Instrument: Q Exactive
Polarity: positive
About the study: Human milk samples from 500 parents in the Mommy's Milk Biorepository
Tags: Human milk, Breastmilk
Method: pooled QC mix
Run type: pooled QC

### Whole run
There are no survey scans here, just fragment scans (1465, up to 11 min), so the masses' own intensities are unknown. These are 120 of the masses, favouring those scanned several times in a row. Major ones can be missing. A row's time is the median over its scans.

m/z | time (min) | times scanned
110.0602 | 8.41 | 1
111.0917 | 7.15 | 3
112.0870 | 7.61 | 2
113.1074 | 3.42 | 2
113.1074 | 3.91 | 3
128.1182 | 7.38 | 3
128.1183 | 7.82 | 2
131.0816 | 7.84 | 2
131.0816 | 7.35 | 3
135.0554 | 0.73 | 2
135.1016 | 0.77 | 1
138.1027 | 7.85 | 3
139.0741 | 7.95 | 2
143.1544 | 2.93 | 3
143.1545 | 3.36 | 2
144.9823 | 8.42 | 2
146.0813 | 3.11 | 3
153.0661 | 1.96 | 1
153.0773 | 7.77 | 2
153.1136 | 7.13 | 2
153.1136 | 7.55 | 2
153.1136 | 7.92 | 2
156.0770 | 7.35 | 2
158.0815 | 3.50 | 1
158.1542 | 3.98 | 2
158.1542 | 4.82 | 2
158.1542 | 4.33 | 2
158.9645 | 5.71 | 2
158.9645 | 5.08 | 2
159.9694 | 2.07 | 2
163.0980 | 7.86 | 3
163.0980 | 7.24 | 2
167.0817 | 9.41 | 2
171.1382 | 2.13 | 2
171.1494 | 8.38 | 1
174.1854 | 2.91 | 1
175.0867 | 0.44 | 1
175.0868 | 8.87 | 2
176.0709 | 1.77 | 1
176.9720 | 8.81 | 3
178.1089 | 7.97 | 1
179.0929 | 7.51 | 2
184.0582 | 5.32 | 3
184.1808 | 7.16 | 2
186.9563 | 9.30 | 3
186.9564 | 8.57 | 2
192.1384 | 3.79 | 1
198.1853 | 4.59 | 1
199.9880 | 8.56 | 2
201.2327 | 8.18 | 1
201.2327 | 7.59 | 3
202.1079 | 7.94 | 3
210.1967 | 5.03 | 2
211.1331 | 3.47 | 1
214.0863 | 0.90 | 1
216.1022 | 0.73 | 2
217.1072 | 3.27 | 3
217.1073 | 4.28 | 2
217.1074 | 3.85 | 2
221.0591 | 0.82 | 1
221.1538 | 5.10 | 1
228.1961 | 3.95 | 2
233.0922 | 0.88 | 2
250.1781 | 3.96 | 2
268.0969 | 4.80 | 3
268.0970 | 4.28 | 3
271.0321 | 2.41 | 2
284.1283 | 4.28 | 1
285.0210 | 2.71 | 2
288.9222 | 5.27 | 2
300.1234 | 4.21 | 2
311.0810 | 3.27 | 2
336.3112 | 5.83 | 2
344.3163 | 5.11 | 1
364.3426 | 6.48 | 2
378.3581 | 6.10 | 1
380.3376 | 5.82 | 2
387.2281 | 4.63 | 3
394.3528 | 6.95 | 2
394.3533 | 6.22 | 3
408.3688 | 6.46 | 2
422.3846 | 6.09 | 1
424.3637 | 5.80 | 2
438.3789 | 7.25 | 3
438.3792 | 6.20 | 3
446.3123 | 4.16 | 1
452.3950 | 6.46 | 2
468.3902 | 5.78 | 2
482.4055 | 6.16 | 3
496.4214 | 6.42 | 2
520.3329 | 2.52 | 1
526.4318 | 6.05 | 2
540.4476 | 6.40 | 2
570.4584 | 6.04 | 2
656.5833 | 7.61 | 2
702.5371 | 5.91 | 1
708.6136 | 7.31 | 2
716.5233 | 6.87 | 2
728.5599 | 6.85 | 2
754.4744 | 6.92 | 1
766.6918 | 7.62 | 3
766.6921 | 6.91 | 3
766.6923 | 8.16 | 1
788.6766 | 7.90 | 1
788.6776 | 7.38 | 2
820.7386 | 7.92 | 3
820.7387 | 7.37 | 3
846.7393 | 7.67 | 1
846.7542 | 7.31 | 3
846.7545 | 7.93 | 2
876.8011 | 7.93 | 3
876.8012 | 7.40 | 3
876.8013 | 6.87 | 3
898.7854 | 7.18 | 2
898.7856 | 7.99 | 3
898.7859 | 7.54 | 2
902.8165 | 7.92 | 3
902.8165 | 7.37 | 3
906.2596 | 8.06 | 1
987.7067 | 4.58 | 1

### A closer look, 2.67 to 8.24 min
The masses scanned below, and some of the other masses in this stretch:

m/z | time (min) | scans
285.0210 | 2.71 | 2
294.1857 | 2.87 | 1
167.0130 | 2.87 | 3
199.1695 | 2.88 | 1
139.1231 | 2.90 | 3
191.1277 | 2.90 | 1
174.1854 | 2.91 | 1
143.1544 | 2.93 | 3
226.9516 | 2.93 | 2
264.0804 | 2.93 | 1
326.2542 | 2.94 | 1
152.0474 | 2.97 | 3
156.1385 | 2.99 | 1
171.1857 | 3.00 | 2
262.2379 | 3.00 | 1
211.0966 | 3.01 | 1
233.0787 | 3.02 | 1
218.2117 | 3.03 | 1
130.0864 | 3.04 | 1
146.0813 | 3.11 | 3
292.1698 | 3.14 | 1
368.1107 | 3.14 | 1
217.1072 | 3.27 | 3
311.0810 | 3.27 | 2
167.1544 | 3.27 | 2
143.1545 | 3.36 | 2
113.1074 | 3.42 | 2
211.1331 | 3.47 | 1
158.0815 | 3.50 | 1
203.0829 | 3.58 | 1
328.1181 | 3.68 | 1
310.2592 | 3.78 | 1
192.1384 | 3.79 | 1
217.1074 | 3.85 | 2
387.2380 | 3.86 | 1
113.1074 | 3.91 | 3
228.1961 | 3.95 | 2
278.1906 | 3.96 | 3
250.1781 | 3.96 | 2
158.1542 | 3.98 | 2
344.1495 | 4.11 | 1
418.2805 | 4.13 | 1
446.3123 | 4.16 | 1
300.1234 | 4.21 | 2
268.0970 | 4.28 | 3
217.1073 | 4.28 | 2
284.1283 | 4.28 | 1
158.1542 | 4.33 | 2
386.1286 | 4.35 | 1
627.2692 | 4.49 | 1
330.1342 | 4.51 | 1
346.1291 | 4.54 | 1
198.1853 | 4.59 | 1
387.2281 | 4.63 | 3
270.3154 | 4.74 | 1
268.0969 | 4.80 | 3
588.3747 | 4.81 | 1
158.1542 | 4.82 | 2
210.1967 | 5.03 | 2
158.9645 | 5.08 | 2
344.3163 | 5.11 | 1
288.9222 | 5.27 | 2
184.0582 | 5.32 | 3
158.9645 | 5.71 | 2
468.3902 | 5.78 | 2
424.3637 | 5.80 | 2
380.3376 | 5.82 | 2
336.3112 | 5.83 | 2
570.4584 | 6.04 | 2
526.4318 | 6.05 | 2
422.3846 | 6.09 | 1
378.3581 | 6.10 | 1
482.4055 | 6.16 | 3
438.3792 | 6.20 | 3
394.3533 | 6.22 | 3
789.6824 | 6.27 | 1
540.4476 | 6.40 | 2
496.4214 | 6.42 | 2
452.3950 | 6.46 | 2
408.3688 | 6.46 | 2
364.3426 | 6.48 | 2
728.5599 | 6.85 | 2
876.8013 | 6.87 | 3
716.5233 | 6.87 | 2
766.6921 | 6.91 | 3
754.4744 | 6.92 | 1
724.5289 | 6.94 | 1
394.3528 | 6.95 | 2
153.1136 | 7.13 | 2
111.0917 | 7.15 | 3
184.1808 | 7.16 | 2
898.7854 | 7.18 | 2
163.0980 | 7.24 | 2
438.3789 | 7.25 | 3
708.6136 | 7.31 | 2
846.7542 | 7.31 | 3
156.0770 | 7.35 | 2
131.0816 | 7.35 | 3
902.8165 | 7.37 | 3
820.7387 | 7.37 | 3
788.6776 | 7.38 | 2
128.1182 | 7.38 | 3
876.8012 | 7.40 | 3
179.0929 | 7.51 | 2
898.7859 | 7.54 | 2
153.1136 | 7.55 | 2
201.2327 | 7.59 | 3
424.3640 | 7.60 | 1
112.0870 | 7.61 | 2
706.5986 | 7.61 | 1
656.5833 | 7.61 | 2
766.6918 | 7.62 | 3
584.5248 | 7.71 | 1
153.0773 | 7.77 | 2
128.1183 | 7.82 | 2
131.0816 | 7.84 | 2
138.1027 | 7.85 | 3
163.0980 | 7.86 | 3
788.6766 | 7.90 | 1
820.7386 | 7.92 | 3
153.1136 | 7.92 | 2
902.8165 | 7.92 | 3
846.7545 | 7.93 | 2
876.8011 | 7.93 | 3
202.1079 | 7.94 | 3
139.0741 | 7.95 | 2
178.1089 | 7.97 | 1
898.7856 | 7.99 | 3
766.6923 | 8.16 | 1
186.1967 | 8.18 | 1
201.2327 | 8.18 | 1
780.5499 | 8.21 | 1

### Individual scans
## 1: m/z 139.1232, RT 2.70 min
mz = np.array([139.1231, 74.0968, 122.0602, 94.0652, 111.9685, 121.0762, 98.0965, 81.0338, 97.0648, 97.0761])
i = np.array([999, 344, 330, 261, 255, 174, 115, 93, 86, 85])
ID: Ion formula probably C8H15N2+.

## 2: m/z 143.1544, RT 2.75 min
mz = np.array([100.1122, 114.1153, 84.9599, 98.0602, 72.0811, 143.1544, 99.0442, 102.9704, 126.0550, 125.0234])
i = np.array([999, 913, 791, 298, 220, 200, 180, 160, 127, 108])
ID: Ion C8H19N2+, likely [M+H]+ of C8H18N2; structure open. (p = 0.81).
Peak formulas, by exact mass: 72.0811: C4H10N+ | 100.1122: C6H14N+ | 143.1544: C8H19N2+ precursor

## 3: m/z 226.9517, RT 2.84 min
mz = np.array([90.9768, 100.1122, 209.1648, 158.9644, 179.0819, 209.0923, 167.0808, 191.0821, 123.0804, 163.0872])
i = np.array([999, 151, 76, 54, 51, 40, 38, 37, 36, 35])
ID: Reads as salt cluster ion. (p = 0.97)

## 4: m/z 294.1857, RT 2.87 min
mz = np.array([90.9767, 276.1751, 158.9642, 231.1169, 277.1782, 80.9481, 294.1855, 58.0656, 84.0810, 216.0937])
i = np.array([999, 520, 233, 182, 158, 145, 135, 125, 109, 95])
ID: Ion C20H24NO+, likely [M+H]+ of C20H23NO; structure open. Much of the strong signal is not assigned to this ion.

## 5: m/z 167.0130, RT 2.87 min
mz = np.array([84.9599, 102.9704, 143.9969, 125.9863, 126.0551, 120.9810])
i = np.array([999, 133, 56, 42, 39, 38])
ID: Reads as inorganic or metal-containing ion. (p = 0.80)

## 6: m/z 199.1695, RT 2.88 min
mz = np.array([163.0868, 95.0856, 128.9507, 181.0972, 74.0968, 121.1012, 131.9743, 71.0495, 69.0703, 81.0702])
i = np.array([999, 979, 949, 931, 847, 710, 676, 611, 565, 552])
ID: Ion C12H23O2+, likely [M+H]+ of C12H22O2; structure open.

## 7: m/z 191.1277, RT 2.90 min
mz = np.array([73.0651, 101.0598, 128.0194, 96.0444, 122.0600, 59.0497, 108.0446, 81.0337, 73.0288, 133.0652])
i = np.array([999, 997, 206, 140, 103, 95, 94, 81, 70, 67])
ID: Ion C9H19O4+, likely [M+H]+ of C9H18O4; structure open. (p = 0.74).
Peak formulas, by exact mass: 59.0497: C3H7O+ | 73.0288: C3H5O2+ | 73.0651: C4H9O+ | 81.0337: C5H5O+ | 101.0598: C5H9O2+

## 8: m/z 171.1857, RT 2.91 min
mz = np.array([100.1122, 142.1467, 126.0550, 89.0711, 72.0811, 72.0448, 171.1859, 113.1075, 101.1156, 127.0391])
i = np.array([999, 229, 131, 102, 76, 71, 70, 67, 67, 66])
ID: Ion C10H23N2+, likely [M+H]+ of C10H22N2; structure open. (p = 0.90).
Peak formulas, by exact mass: 72.0811: C4H10N+ | 100.1122: C6H14N+ | 113.1075: C6H13N2+ | 171.1859: C10H23N2+ precursor

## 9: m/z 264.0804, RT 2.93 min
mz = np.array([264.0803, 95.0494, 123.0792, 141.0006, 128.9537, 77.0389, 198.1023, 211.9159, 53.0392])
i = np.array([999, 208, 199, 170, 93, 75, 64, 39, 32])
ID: [M+H]+ of C12H13N3O2S, probably N-(4,6-dimethylpyrimidin-2-yl)benzenesulfonamide, Cc1cc(C)nc(NS(=O)(=O)c2ccccc2)n1. (p = 0.75).
Peak formulas, by exact mass: 53.0392: C4H5+ | 77.0389: C6H5+ phenyl | 95.0494: C6H7O+ | 123.0792: C6H9N3+• | 141.0006: C6H5O2S+ (piece *S(=O)(=O)c1ccccc1) | 198.1023: C12H12N3+ | 264.0803: C12H14N3O2S+ precursor
Candidates for C12H13N3O2S [M+H]+, with the chance of each: N-(4,6-dimethylpyrimidin-2-yl)benzenesulfonamide, Cc1cc(C)nc(NS(=O)(=O)c2ccccc2)n1 (0.75) | something else (0.25)

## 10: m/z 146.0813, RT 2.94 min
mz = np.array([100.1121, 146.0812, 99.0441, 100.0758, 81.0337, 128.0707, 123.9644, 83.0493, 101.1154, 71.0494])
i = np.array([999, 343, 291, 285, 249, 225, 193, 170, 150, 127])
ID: Ion formula C6H12NO3+; adduct and structure open. (p = 0.99).
Peak formulas, by exact mass: 71.0494: C4H7O+ | 81.0337: C5H5O+ | 83.0493: C5H7O+ | 99.0441: C5H7O2+ | 100.0758: C5H10NO+ | 128.0707: C6H10NO2+ | 146.0812: C6H12NO3+ precursor
Candidates for C6H11NO3 [M+H]+, with the chance of each: 5-oxo-norleucine, CC(=O)CCC(N)C(=O)O (0.09) | 6-amino-2-oxohexanoic acid, NCCCCC(=O)C(=O)O (0.03) | something else (0.88)

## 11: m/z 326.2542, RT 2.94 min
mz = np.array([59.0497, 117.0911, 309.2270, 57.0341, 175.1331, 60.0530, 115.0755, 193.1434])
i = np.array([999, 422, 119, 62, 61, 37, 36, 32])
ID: Tentatively PPG (5), CC(O)COC(C)COC(C)COC(C)COC(C)CO (C15H32O6, [M+NH4]+). (p = 0.70). Likely class: Organooxygen compounds.
Peak formulas, by exact mass: 57.0341: C3H5O+ | 59.0497: C3H7O+ | 117.0911: C6H13O2+ | 175.1331: C9H19O3+ | 309.2270: C15H33O6+
Candidates for C15H32O6 [M+NH4]+, with the chance of each: PPG (5), CC(O)COC(C)COC(C)COC(C)COC(C)CO (0.70) | OCCCOCCCOCCCOCCCOCCCO (0.09) | CC(O)COCC(C)OC(C)COCC(C)OC(C)CO (0.03) | something else (0.18)

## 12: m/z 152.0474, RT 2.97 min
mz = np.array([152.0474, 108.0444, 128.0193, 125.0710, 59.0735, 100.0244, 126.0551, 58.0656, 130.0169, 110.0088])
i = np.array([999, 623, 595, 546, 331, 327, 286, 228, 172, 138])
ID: Ion formula C6H11KNO+; adduct and structure open. This ion alone may not settle the call. Much of the strong signal is not assigned to this ion.

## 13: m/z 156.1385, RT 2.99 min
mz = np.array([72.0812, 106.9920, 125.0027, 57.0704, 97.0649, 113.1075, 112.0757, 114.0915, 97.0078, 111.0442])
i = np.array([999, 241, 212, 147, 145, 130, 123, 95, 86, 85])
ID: Ion C9H18NO+, likely [M+H]+ of C9H17NO; structure open. (p = 0.84).
Peak formulas, by exact mass: 57.0704: C4H9+ | 72.0812: C4H10N+ | 97.0649: C6H9O+ | 112.0757: C6H10NO+ | 114.0915: C6H12NO+

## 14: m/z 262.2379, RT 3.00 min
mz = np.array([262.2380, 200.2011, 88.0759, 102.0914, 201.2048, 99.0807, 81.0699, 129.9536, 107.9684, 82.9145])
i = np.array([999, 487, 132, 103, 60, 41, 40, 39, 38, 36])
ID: Tentatively 2-[2-(2-hydroxyethoxy)ethyl-octylamino]ethanol, CCCCCCCCN(CCO)CCOCCO (C14H31NO3, [M+H]+). (p = 0.56). Likely class: Organonitrogen compounds.
Peak formulas, by exact mass: 81.0699: C6H9+ | 88.0759: C4H10NO+ | 99.0807: C6H11O+ | 102.0914: C5H12NO+ | 200.2011: C12H26NO+ | 262.2380: C14H32NO3+ precursor
Candidates for C14H31NO3 [M+H]+, with the chance of each: 2-[2-(2-hydroxyethoxy)ethyl-octylamino]ethanol, CCCCCCCCN(CCO)CCOCCO (0.56) | something else (0.44)

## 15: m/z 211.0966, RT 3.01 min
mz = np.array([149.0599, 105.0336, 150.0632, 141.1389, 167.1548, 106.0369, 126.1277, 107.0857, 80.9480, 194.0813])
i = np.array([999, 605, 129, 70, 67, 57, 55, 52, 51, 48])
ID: Ion C11H15O4+, likely [M+H]+ of C11H14O4; structure open. A better scan would help confirm this. (p = 0.77).
Peak formulas, by exact mass: 105.0336: C7H5O+ | 107.0857: C8H11+ | 149.0599: C9H9O2+
Candidates for C11H14O4 [M+H]+, with the chance of each: 2-(2-Hydroxyethoxy)ethyl benzoate, O=C(OCCOCCO)c1ccccc1 (0.17) | something else (0.83)

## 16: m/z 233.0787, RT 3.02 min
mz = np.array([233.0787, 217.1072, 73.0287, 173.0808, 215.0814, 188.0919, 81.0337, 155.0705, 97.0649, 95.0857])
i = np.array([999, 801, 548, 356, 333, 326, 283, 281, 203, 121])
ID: Elutes with scan 15, and the two masses fit one molecule, C11H14O4, as [M+H]+ there and [M+Na]+ here. So this ion is probably C11H14NaO4+.

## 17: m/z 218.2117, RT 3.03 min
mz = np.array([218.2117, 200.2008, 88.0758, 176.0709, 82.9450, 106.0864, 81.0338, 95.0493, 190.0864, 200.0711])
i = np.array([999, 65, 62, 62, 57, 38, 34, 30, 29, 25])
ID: Ion formula probably C12H28NO2+.

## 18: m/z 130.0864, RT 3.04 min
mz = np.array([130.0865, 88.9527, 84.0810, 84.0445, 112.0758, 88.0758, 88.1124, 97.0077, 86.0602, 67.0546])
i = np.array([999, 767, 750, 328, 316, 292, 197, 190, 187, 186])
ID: Ion C6H12NO2+, likely [M+H]+ of C6H11NO2; structure open. (p = 0.81).
Peak formulas, by exact mass: 67.0546: C5H7+ | 84.0445: C4H6NO+ | 84.0810: C5H10N+ | 86.0602: C4H8NO+ | 88.0758: C4H10NO+ | 112.0758: C6H10NO+ | 130.0865: C6H12NO2+ precursor

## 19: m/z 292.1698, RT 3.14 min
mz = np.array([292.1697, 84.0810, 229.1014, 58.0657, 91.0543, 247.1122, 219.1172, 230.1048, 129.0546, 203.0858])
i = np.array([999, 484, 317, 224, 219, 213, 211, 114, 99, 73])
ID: Ion C20H22NO+, likely [M+H]+ of C20H21NO; structure open. (p = 0.88). Likely class: Dibenzocycloheptenes.
Peak formulas, by exact mass: 58.0657: C3H8N+ | 84.0810: C5H10N+ | 91.0543: C7H7+ | 203.0858: C16H11+ | 219.1172: C17H15+ | 229.1014: C18H13+ | 247.1122: C18H15O+ | 292.1697: C20H22NO+ precursor
Candidates for C20H21NO [M+H]+, with the chance of each: CN(C)CCC=C1c2ccccc2C2OC2c2ccccc21 (0.24) | CN(C)CCC=C1c2ccccc2CC(=O)c2ccccc21 (in silico) (0.14) | something else (0.62)

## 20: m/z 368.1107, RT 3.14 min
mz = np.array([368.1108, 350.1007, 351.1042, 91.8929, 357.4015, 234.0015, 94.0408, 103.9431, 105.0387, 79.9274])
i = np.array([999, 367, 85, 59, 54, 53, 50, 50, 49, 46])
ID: Ion C18H19NNaO6+, likely [M+Na]+ of C18H19NO6; structure open. This ion alone may not settle the call. (p = 0.89).
Peak formulas, by exact mass: 94.0408: C6H6O+• | 234.0015: C8H5NNaO6+ | 350.1007: C18H17NNaO5+ | 368.1108: C18H19NNaO6+ precursor

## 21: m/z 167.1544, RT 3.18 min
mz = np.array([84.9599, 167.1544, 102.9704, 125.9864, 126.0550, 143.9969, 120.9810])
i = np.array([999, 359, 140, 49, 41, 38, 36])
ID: Ion formula probably C10H19N2+. This spectrum alone may not be enough to confirm it. Much of the strong signal is not assigned to this ion.

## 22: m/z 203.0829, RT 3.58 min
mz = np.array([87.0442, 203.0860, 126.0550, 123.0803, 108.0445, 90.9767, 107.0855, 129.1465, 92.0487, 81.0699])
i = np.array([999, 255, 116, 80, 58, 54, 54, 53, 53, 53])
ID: By mass alone: 123.0803 C8H11O+, 108.0445 C6H6NO+, 107.0855 C8H11+, 87.0442 C4H7O2+, 81.0699 C6H9+.

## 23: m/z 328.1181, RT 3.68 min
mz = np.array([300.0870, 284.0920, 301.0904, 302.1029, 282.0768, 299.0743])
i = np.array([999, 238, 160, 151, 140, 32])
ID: Ion C18H18NO5+, likely [M+H]+ of C18H17NO5; structure open. A better scan would help confirm this. (p = 0.87).
Peak formulas, by exact mass: 282.0768: C16H12NO4+ | 284.0920: C16H14NO4+ | 300.0870: C16H14NO5+ | 302.1029: C16H16NO5+

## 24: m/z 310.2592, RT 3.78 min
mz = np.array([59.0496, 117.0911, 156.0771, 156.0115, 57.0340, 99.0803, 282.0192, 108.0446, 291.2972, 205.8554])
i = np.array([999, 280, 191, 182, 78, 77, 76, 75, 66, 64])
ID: Ion C15H36NO5+, likely [M+NH4]+ of C15H32O5; structure open. (p = 0.96). Likely class: Organooxygen compounds.
Peak formulas, by exact mass: 57.0340: C3H5O+ | 59.0496: C3H7O+ | 99.0803: C6H11O+ | 117.0911: C6H13O2+
Candidates for C15H32O5 [M+NH4]+, with the chance of each: CC(O)COC(C)COC(C)COC(C)COC(C)C (0.26) | 2-[2-[2-(2-propoxypropoxy)propoxy]propoxy]propan-1-ol, CCCOC(C)COC(C)COC(C)COC(C)CO (in silico) (0.08) | CCCOCC(C)OCC(C)OCC(C)OCC(C)O (0.07) | CC(C)OC(C)COC(C)COC(C)COC(C)CO (0.05) | something else (0.54)

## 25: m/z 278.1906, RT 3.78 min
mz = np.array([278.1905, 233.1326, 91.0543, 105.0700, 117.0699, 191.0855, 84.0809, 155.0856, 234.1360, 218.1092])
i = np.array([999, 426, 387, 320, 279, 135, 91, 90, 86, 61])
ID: Putatively Amitriptyline (C20H23N, [M+H]+): CN(C)CCC=C1c2ccccc2CCc2ccccc21.
Peak formulas, by exact mass: 84.0809: C5H10N+ | 91.0543: C7H7+ benzyl/tropylium | 105.0700: C8H9+ | 117.0699: C9H9+ | 155.0856: C12H11+ | 191.0855: C15H11+ | 218.1092: C17H14+• | 233.1326: C18H17+ | 278.1905: C20H24N+ precursor

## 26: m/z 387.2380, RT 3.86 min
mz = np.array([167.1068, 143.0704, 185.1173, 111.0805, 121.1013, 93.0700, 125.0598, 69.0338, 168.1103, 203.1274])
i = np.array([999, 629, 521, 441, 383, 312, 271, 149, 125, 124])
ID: 2-[5-[2-[2-[5-(2-hydroxypropyl)oxolan-2-yl]propanoyloxy]propyl]oxolan-2-yl]propanoic acid, C20H34O7, [M+H]+, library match (level 2). SMILES CC(O)CC1CCC(C(C)C(=O)OC(C)CC2CCC(C(C)C(=O)O)O2)O1.
Peak formulas, by exact mass: 69.0338: C4H5O+ | 93.0700: C7H9+ | 111.0805: C7H11O+ | 121.1013: C9H13+ | 125.0598: C7H9O2+ | 143.0704: C7H11O3+ (piece *C1CCC(C(C)C(=O)O)O1) | 167.1068: C10H15O2+ | 185.1173: C10H17O3+ | 203.1274: C10H19O4+

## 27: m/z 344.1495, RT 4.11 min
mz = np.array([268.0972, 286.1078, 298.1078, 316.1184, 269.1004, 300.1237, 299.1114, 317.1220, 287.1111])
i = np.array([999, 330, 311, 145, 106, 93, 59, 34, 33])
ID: Ion C19H22NO5+, likely [M+H]+ of C19H21NO5; structure open. (p = 0.87).
Peak formulas, by exact mass: 268.0972: C16H14NO3+ | 286.1078: C16H16NO4+ | 298.1078: C17H16NO4+ | 300.1237: C17H18NO4+ | 316.1184: C17H18NO5+

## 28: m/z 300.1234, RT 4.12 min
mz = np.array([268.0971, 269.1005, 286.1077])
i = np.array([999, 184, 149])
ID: Ion C17H18NO4+, likely [M+H]+ of C17H17NO4; structure open. (p = 0.99). Likely class: Coumarins and derivatives.
Peak formulas, by exact mass: 268.0971: C16H14NO3+ | 286.1077: C16H16NO4+
Candidates for C17H17NO4 [M+H]+, with the chance of each: COC(=O)c1cc2cc3c4c(c2oc1=O)CCCN4CCC3 (in silico) (0.20) | something else (0.80)

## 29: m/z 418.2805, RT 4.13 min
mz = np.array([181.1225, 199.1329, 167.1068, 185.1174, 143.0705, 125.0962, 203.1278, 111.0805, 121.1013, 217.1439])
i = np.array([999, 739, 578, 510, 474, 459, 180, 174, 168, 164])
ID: Ion C21H40NO7+, likely [M+NH4]+ of C21H36O7; structure open. (p = 1.00). Likely class: Carboxylic acids and derivatives.
Peak formulas, by exact mass: 111.0805: C7H11O+ | 121.1013: C9H13+ | 125.0962: C8H13O+ | 143.0705: C7H11O3+ | 167.1068: C10H15O2+ | 181.1225: C11H17O2+ | 185.1174: C10H17O3+ | 199.1329: C11H19O3+ | 203.1278: C10H19O4+ | 217.1439: C11H21O4+
Candidates for C21H36O7 [M+NH4]+, with the chance of each: Bonactin, CCC(O)CC1CCC(C(C)C(=O)OC(C)CC2CCC(C(C)C(=O)O)O2)O1 (0.25) | homononactyl nonactate, CCC(CC1CCC(C(C)C(=O)O)O1)OC(=O)C(C)C1CCC(CC(C)O)O1 (0.08) | Feigrisolide C, CCC(O)CC1CCC(O)C(C)C(=O)OC(C)CC2CCC(O2)C(C)C(=O)O1 (0.07) | something else (0.60)

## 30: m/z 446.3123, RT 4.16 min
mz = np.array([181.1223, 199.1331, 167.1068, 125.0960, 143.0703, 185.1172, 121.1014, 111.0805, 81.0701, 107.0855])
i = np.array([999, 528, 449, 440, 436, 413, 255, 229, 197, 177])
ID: Ion C23H44NO7+, likely [M+NH4]+ of C23H40O7; structure open. (p = 0.96). Likely class: Carboxylic acids and derivatives.
Peak formulas, by exact mass: 81.0701: C6H9+ | 107.0855: C8H11+ | 111.0805: C7H11O+ | 121.1014: C9H13+ | 125.0960: C8H13O+ | 143.0703: C7H11O3+ | 167.1068: C10H15O2+ | 181.1223: C11H17O2+ | 185.1172: C10H17O3+ | 199.1331: C11H19O3+

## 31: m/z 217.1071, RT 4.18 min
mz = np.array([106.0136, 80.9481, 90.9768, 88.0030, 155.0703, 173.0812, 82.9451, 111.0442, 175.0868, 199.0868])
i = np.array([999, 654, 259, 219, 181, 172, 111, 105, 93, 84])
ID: Ion formula probably C10H17O5+. This spectrum alone may not be enough to confirm it. Much of the strong signal is not assigned to this ion.

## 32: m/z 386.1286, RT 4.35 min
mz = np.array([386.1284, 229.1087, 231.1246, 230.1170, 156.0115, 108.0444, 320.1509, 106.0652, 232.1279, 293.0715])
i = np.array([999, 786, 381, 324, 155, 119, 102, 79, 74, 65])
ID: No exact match. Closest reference: Sulfapyrazole, Cc1cc(NS(=O)(=O)c2ccc(N)cc2)n(-c2ccccc2)n1 ([M+H]+ 329.1067), shifted by +57.0215 (+C2H3NO). Ion C18H20N5O3S+, neutral C18H19N5O3S. The link is tentative.
Peak formulas, by exact mass: 106.0652: C7H8N+ | 108.0444: C6H6NO+ | 156.0115: C6H6NO2S+ | 229.1087: C12H13N4O+ | 230.1170: C14H16NO2+ | 231.1246: C12H15N4O+ | 293.0715: C12H13N4O3S+ | 386.1284: C18H20N5O3S+ precursor

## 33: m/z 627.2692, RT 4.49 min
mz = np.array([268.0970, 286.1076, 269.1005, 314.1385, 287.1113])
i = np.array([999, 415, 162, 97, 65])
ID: Ion formula C36H39N2O8+; adduct and structure open. (p = 0.99). Likely class: Coumarins and derivatives.
Peak formulas, by exact mass: 268.0970: C16H14NO3+ | 286.1076: C16H16NO4+ | 314.1385: C18H20NO4+

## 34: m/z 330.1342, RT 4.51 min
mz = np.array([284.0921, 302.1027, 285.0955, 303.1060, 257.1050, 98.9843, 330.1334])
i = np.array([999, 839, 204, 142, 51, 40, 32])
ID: Ion C18H20NO5+, likely [M+H]+ of C18H19NO5; structure open. (p = 0.98).
Peak formulas, by exact mass: 284.0921: C16H14NO4+ | 302.1027: C16H16NO5+ | 330.1334: C18H20NO5+ precursor

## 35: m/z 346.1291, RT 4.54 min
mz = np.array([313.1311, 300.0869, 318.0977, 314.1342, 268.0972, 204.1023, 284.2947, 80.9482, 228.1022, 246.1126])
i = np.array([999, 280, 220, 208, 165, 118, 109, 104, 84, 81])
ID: Best formula C18H19NO6 as [M+H]+; not identified further.
Peak formulas, by exact mass: 204.1023: C12H14NO2+ | 228.1022: C14H14NO2+ | 246.1126: C14H16NO3+ | 268.0972: C16H14NO3+ | 300.0869: C16H14NO5+ | 318.0977: C16H16NO6+

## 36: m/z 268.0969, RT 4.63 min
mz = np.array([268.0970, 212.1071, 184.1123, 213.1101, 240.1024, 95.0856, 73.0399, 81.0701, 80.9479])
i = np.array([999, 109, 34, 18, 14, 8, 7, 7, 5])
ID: Ion formula C16H14NO3+; adduct and structure open. (p = 0.99). Likely class: Coumarins and derivatives.
Peak formulas, by exact mass: 81.0701: C6H9+ | 184.1123: C13H14N+ | 212.1071: C14H14NO+ | 240.1024: C15H14NO2+ | 268.0970: C16H14NO3+ precursor

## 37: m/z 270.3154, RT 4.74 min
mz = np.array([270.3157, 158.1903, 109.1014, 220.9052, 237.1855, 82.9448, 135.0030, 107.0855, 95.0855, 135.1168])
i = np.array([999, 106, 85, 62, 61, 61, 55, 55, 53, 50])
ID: Ion formula probably C18H40N+. A better scan would help confirm this.

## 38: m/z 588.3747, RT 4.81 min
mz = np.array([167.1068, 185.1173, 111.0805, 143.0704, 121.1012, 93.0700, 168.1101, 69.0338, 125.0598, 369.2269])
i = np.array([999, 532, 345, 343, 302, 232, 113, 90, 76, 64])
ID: Ion C30H54NO10+, likely [M+NH4]+ of C30H50O10; structure open. (p = 0.99). Likely class: Carboxylic acids and derivatives.
Peak formulas, by exact mass: 69.0338: C4H5O+ | 93.0700: C7H9+ | 111.0805: C7H11O+ | 121.1012: C9H13+ | 125.0598: C7H9O2+ | 143.0704: C7H11O3+ | 167.1068: C10H15O2+ | 185.1173: C10H17O3+ | 369.2269: C20H33O6+
Candidates for C30H50O10 [M+NH4]+, with the chance of each: CC(O)CC1CCC(C(C)C(=O)OC(C)CC2CCC(C(C)C(=O)OC(C)CC3CCC(C(C)C(=O)O)O3)O2)O1 (in silico) (0.22) | something else (0.78)

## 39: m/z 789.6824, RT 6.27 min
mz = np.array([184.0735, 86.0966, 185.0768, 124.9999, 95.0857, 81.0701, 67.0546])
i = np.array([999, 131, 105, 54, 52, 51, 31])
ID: Fragments are those of a sphingomyelin. Mass fits SM 40:0;O2, C45H93N2O6P, as [M+H]+.
Peak formulas, by exact mass: 81.0701: C6H9+ | 86.0966: C5H12N+ | 95.0857: C7H11+ | 124.9999: C2H6O4P+ | 184.0735: C5H15NO4P+

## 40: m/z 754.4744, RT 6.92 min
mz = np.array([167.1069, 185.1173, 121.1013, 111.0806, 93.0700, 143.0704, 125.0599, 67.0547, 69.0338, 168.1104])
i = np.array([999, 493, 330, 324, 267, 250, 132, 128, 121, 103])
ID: Ion C40H68NO12+, likely [M+NH4]+ of C40H64O12; structure open. (p = 0.99). Likely class: Macrolides and analogues.
Peak formulas, by exact mass: 67.0547: C5H7+ | 69.0338: C4H5O+ | 93.0700: C7H9+ | 111.0806: C7H11O+ | 121.1013: C9H13+ | 125.0599: C7H9O2+ | 143.0704: C7H11O3+ | 167.1069: C10H15O2+ | 185.1173: C10H17O3+

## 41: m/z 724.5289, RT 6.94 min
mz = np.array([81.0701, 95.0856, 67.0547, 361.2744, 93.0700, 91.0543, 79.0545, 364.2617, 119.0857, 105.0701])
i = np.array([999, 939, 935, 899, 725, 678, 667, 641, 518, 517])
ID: Ion formula C41H75NO7P+; adduct and structure open. (p = 1.00).
Peak formulas, by exact mass: 67.0547: C5H7+ | 79.0545: C6H7+ | 81.0701: C6H9+ | 91.0543: C7H7+ | 93.0700: C7H9+ | 95.0856: C7H11+ | 105.0701: C8H9+ | 119.0857: C9H11+ | 361.2744: C23H37O3+ | 364.2617: C18H39NO4P+

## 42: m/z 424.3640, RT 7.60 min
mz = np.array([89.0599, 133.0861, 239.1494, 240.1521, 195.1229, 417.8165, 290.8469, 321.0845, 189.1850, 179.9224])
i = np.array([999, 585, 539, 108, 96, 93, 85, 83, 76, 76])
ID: [M+NH4]+ of C22H46O6; a weak lead is Laureth-5, CCCCCCCCCCCCOCCOCCOCCOCCOCCO or something close to it. (p = 0.67). Likely class: Organooxygen compounds.
Peak formulas, by exact mass: 189.1850: C11H25O2+ | 195.1229: C8H19O5+ | 239.1494: C10H23O6+

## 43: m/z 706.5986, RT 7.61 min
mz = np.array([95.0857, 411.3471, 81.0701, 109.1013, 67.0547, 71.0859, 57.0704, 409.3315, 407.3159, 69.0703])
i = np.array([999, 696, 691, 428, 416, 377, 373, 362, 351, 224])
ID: [M+NH4]+ of TG 40:3, C43H76O6 (rule-based lipid annotation).
Peak formulas, by exact mass: 57.0704: C4H9+ | 67.0547: C5H7+ | 69.0703: C5H9+ | 71.0859: C5H11+ | 81.0701: C6H9+ | 95.0857: C7H11+ | 109.1013: C8H13+ | 407.3159: C25H43O4+ | 409.3315: C25H45O4+ | 411.3471: C25H47O4+

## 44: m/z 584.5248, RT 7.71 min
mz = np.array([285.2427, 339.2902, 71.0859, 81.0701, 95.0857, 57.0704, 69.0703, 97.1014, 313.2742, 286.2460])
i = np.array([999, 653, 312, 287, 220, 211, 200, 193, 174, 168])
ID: Lipid: DG 14:0_18:1 (C35H66O5, [M+NH4]+).
Peak formulas, by exact mass: 57.0704: C4H9+ | 69.0703: C5H9+ | 71.0859: C5H11+ | 81.0701: C6H9+ | 95.0857: C7H11+ | 97.1014: C7H13+ | 285.2427: C17H33O3+ | 313.2742: C19H37O3+ | 339.2902: C21H39O3+

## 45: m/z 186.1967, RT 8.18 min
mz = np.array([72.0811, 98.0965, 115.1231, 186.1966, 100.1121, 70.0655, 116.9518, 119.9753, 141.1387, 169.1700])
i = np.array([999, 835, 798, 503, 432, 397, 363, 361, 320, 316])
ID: Ion C10H24N3+, likely [M+H]+ of C10H23N3; structure open. (p = 0.81).
Peak formulas, by exact mass: 70.0655: C4H8N+ | 72.0811: C4H10N+ | 98.0965: C6H12N+ | 100.1121: C6H14N+ | 115.1231: C6H15N2+ | 141.1387: C8H17N2+ | 169.1700: C10H21N2+ | 186.1966: C10H24N3+ precursor

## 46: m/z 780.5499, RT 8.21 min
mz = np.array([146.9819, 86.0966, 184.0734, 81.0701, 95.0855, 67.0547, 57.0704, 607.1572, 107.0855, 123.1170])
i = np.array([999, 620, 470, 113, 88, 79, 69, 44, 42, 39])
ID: Ion formula probably C42H80NNaO8P+. (p = 0.88). Likely class: Glycerophospholipids.
Peak formulas, by exact mass: 57.0704: C4H9+ | 67.0547: C5H7+ | 81.0701: C6H9+ | 86.0966: C5H12N+ | 95.0855: C7H11+ | 107.0855: C8H11+ | 146.9819: C2H5NaO4P+

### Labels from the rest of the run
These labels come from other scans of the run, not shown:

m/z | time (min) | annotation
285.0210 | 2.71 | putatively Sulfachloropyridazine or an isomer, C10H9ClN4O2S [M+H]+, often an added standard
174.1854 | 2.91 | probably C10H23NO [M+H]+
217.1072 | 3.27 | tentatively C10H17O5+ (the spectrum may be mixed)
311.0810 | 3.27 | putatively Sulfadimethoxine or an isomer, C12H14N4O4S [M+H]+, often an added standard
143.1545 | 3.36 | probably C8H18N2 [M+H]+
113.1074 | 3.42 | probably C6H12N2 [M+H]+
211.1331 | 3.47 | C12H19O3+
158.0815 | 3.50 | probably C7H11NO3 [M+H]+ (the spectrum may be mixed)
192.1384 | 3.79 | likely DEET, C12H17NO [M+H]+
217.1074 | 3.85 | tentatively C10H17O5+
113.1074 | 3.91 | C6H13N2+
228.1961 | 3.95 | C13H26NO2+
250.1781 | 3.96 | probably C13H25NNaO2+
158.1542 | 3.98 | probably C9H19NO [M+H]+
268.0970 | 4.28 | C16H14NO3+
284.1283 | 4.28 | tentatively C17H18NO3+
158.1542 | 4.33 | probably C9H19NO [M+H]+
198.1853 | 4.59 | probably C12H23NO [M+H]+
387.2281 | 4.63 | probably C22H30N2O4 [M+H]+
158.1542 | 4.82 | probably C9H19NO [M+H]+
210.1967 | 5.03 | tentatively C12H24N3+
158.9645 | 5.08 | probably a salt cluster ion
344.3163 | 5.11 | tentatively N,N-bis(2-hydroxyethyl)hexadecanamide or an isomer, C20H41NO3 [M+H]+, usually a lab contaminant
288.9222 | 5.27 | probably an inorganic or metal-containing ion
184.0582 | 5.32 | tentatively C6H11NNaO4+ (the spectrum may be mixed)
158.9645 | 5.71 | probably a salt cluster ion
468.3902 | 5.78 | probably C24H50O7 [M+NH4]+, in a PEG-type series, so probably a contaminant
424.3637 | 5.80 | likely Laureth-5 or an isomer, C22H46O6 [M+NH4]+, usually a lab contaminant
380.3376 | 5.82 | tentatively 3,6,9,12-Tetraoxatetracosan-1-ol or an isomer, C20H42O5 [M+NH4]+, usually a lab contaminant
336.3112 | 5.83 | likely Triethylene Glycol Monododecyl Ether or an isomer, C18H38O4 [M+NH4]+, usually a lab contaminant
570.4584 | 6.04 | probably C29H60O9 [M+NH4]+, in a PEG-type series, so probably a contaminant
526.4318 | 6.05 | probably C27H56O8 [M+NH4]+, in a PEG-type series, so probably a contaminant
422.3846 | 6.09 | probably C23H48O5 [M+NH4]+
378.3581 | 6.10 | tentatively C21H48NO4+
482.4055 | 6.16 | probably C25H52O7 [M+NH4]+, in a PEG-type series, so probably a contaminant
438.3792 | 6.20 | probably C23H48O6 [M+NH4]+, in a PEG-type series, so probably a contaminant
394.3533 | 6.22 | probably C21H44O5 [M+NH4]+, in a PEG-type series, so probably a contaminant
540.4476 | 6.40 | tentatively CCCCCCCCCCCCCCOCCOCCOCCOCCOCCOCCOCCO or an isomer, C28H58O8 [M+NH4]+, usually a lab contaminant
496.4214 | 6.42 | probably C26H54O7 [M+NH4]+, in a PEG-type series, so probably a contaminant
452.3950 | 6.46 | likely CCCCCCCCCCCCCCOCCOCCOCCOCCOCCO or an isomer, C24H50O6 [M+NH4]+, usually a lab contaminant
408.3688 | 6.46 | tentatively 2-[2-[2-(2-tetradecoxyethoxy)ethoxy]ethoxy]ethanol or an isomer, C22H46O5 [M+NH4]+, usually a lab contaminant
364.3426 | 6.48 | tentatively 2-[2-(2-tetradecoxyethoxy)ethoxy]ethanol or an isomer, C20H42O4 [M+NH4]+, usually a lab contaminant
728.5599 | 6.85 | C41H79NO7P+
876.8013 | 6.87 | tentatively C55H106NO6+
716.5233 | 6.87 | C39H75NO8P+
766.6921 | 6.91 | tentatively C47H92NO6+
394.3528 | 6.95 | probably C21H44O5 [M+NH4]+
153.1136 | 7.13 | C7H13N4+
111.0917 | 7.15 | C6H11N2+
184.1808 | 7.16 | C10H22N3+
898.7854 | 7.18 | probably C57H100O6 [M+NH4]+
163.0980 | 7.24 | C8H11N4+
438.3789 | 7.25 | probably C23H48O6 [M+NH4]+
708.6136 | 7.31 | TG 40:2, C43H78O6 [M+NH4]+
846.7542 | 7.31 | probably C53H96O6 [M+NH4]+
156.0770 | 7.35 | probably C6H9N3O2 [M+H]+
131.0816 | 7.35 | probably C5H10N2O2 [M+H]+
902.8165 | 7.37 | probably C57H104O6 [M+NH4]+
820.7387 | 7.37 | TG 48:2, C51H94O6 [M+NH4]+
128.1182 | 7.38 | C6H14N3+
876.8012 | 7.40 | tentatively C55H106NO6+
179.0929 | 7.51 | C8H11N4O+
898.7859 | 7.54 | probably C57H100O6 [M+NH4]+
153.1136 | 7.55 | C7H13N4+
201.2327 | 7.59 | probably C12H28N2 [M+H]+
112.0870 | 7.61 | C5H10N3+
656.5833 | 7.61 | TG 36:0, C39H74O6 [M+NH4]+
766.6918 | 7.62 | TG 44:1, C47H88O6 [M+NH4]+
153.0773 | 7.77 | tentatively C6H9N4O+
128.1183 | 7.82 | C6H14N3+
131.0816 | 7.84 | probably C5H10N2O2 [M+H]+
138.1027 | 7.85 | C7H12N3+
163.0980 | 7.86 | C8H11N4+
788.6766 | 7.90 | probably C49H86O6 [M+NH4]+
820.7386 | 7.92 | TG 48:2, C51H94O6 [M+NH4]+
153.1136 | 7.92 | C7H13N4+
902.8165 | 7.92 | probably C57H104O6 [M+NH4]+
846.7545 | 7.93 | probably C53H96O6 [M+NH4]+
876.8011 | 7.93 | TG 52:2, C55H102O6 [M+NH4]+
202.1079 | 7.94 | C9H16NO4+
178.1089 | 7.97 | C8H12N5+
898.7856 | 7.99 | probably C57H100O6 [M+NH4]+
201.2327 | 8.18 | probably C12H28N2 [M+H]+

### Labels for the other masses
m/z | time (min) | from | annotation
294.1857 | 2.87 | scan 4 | probably C20H23NO [M+H]+ (the spectrum may be mixed)
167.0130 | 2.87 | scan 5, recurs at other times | probably an inorganic or metal-containing ion (perhaps background, or a peak's tail)
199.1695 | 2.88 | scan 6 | probably C12H22O2 [M+H]+
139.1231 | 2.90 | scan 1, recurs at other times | tentatively C8H15N2+ (perhaps background, or a peak's tail)
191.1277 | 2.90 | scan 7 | probably C9H18O4 [M+H]+
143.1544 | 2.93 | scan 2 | probably C8H18N2 [M+H]+
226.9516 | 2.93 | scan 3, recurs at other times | probably a salt cluster ion (perhaps background, or a peak's tail)
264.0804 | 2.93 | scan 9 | likely N-(4,6-dimethylpyrimidin-2-yl)benzenesulfonamide, C12H13N3O2S [M+H]+, often an added standard
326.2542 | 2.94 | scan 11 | tentatively PPG (5), C15H32O6 [M+NH4]+, usually a lab contaminant
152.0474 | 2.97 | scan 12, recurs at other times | probably C6H11KNO+ (the spectrum may be mixed) (perhaps background, or a peak's tail)
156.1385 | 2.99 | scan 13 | probably C9H17NO [M+H]+
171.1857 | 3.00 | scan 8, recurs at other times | probably C10H22N2 [M+H]+ (perhaps background, or a peak's tail)
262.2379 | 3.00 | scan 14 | tentatively 2-[2-(2-hydroxyethoxy)ethyl-octylamino]ethanol, C14H31NO3 [M+H]+, usually a lab contaminant
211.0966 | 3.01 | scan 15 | probably C11H14O4 [M+H]+
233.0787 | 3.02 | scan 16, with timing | probably [M+Na]+ of the molecule that gives 211.0966 (C11H14O4)
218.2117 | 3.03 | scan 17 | tentatively C12H28NO2+
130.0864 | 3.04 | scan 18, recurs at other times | probably C6H11NO2 [M+H]+ (perhaps background, or a peak's tail)
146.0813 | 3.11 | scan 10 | C6H12NO3+
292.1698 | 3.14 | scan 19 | probably C20H21NO [M+H]+
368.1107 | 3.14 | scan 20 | probably C18H19NO6 [M+Na]+
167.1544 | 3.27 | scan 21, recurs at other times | tentatively C10H19N2+ (the spectrum may be mixed) (perhaps background, or a peak's tail)
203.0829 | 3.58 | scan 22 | unknown
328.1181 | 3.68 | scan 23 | probably C18H17NO5 [M+H]+
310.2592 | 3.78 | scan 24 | probably C15H32O5 [M+NH4]+
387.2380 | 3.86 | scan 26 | putatively 2-[5-[2-[2-[5-(2-hydroxypropyl)oxolan-2-yl]propanoyloxy]propyl]oxolan-2-yl]propanoic acid, C20H34O7 [M+H]+
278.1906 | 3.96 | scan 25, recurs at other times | putatively Amitriptyline, C20H23N [M+H]+ (perhaps background, or a peak's tail)
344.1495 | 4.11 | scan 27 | probably C19H21NO5 [M+H]+
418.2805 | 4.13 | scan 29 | probably C21H36O7 [M+NH4]+
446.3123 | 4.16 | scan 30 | probably C23H40O7 [M+NH4]+
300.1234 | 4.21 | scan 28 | probably C17H17NO4 [M+H]+
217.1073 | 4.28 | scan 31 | tentatively C10H17O5+ (the spectrum may be mixed)
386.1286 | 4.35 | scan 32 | probably C18H19N5O3S [M+H]+
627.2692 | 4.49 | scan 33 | C36H39N2O8+
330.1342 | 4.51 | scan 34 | probably C18H19NO5 [M+H]+
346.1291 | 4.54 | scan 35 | probably C18H19NO6 [M+H]+
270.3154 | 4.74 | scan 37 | tentatively C18H40N+
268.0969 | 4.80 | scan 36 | C16H14NO3+
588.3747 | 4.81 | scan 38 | probably C30H50O10 [M+NH4]+
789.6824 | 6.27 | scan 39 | SM 40:0;O2, C45H93N2O6P [M+H]+
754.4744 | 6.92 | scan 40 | probably C40H64O12 [M+NH4]+
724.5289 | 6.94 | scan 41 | C41H75NO7P+
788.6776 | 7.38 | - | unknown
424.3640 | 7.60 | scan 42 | tentatively Laureth-5 or an isomer, C22H46O6 [M+NH4]+, usually a lab contaminant
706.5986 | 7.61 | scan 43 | TG 40:3, C43H76O6 [M+NH4]+
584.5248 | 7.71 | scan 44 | DG 14:0_18:1, C35H66O5 [M+NH4]+
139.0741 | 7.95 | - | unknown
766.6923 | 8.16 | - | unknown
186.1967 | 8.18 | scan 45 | probably C10H23N3 [M+H]+
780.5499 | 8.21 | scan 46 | tentatively C42H80NNaO8P+

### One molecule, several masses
- At 3.01 min, 2 masses probably come from one molecule, C11H14O4: 211.0966 [M+H]+ and 233.0787 [M+Na]+.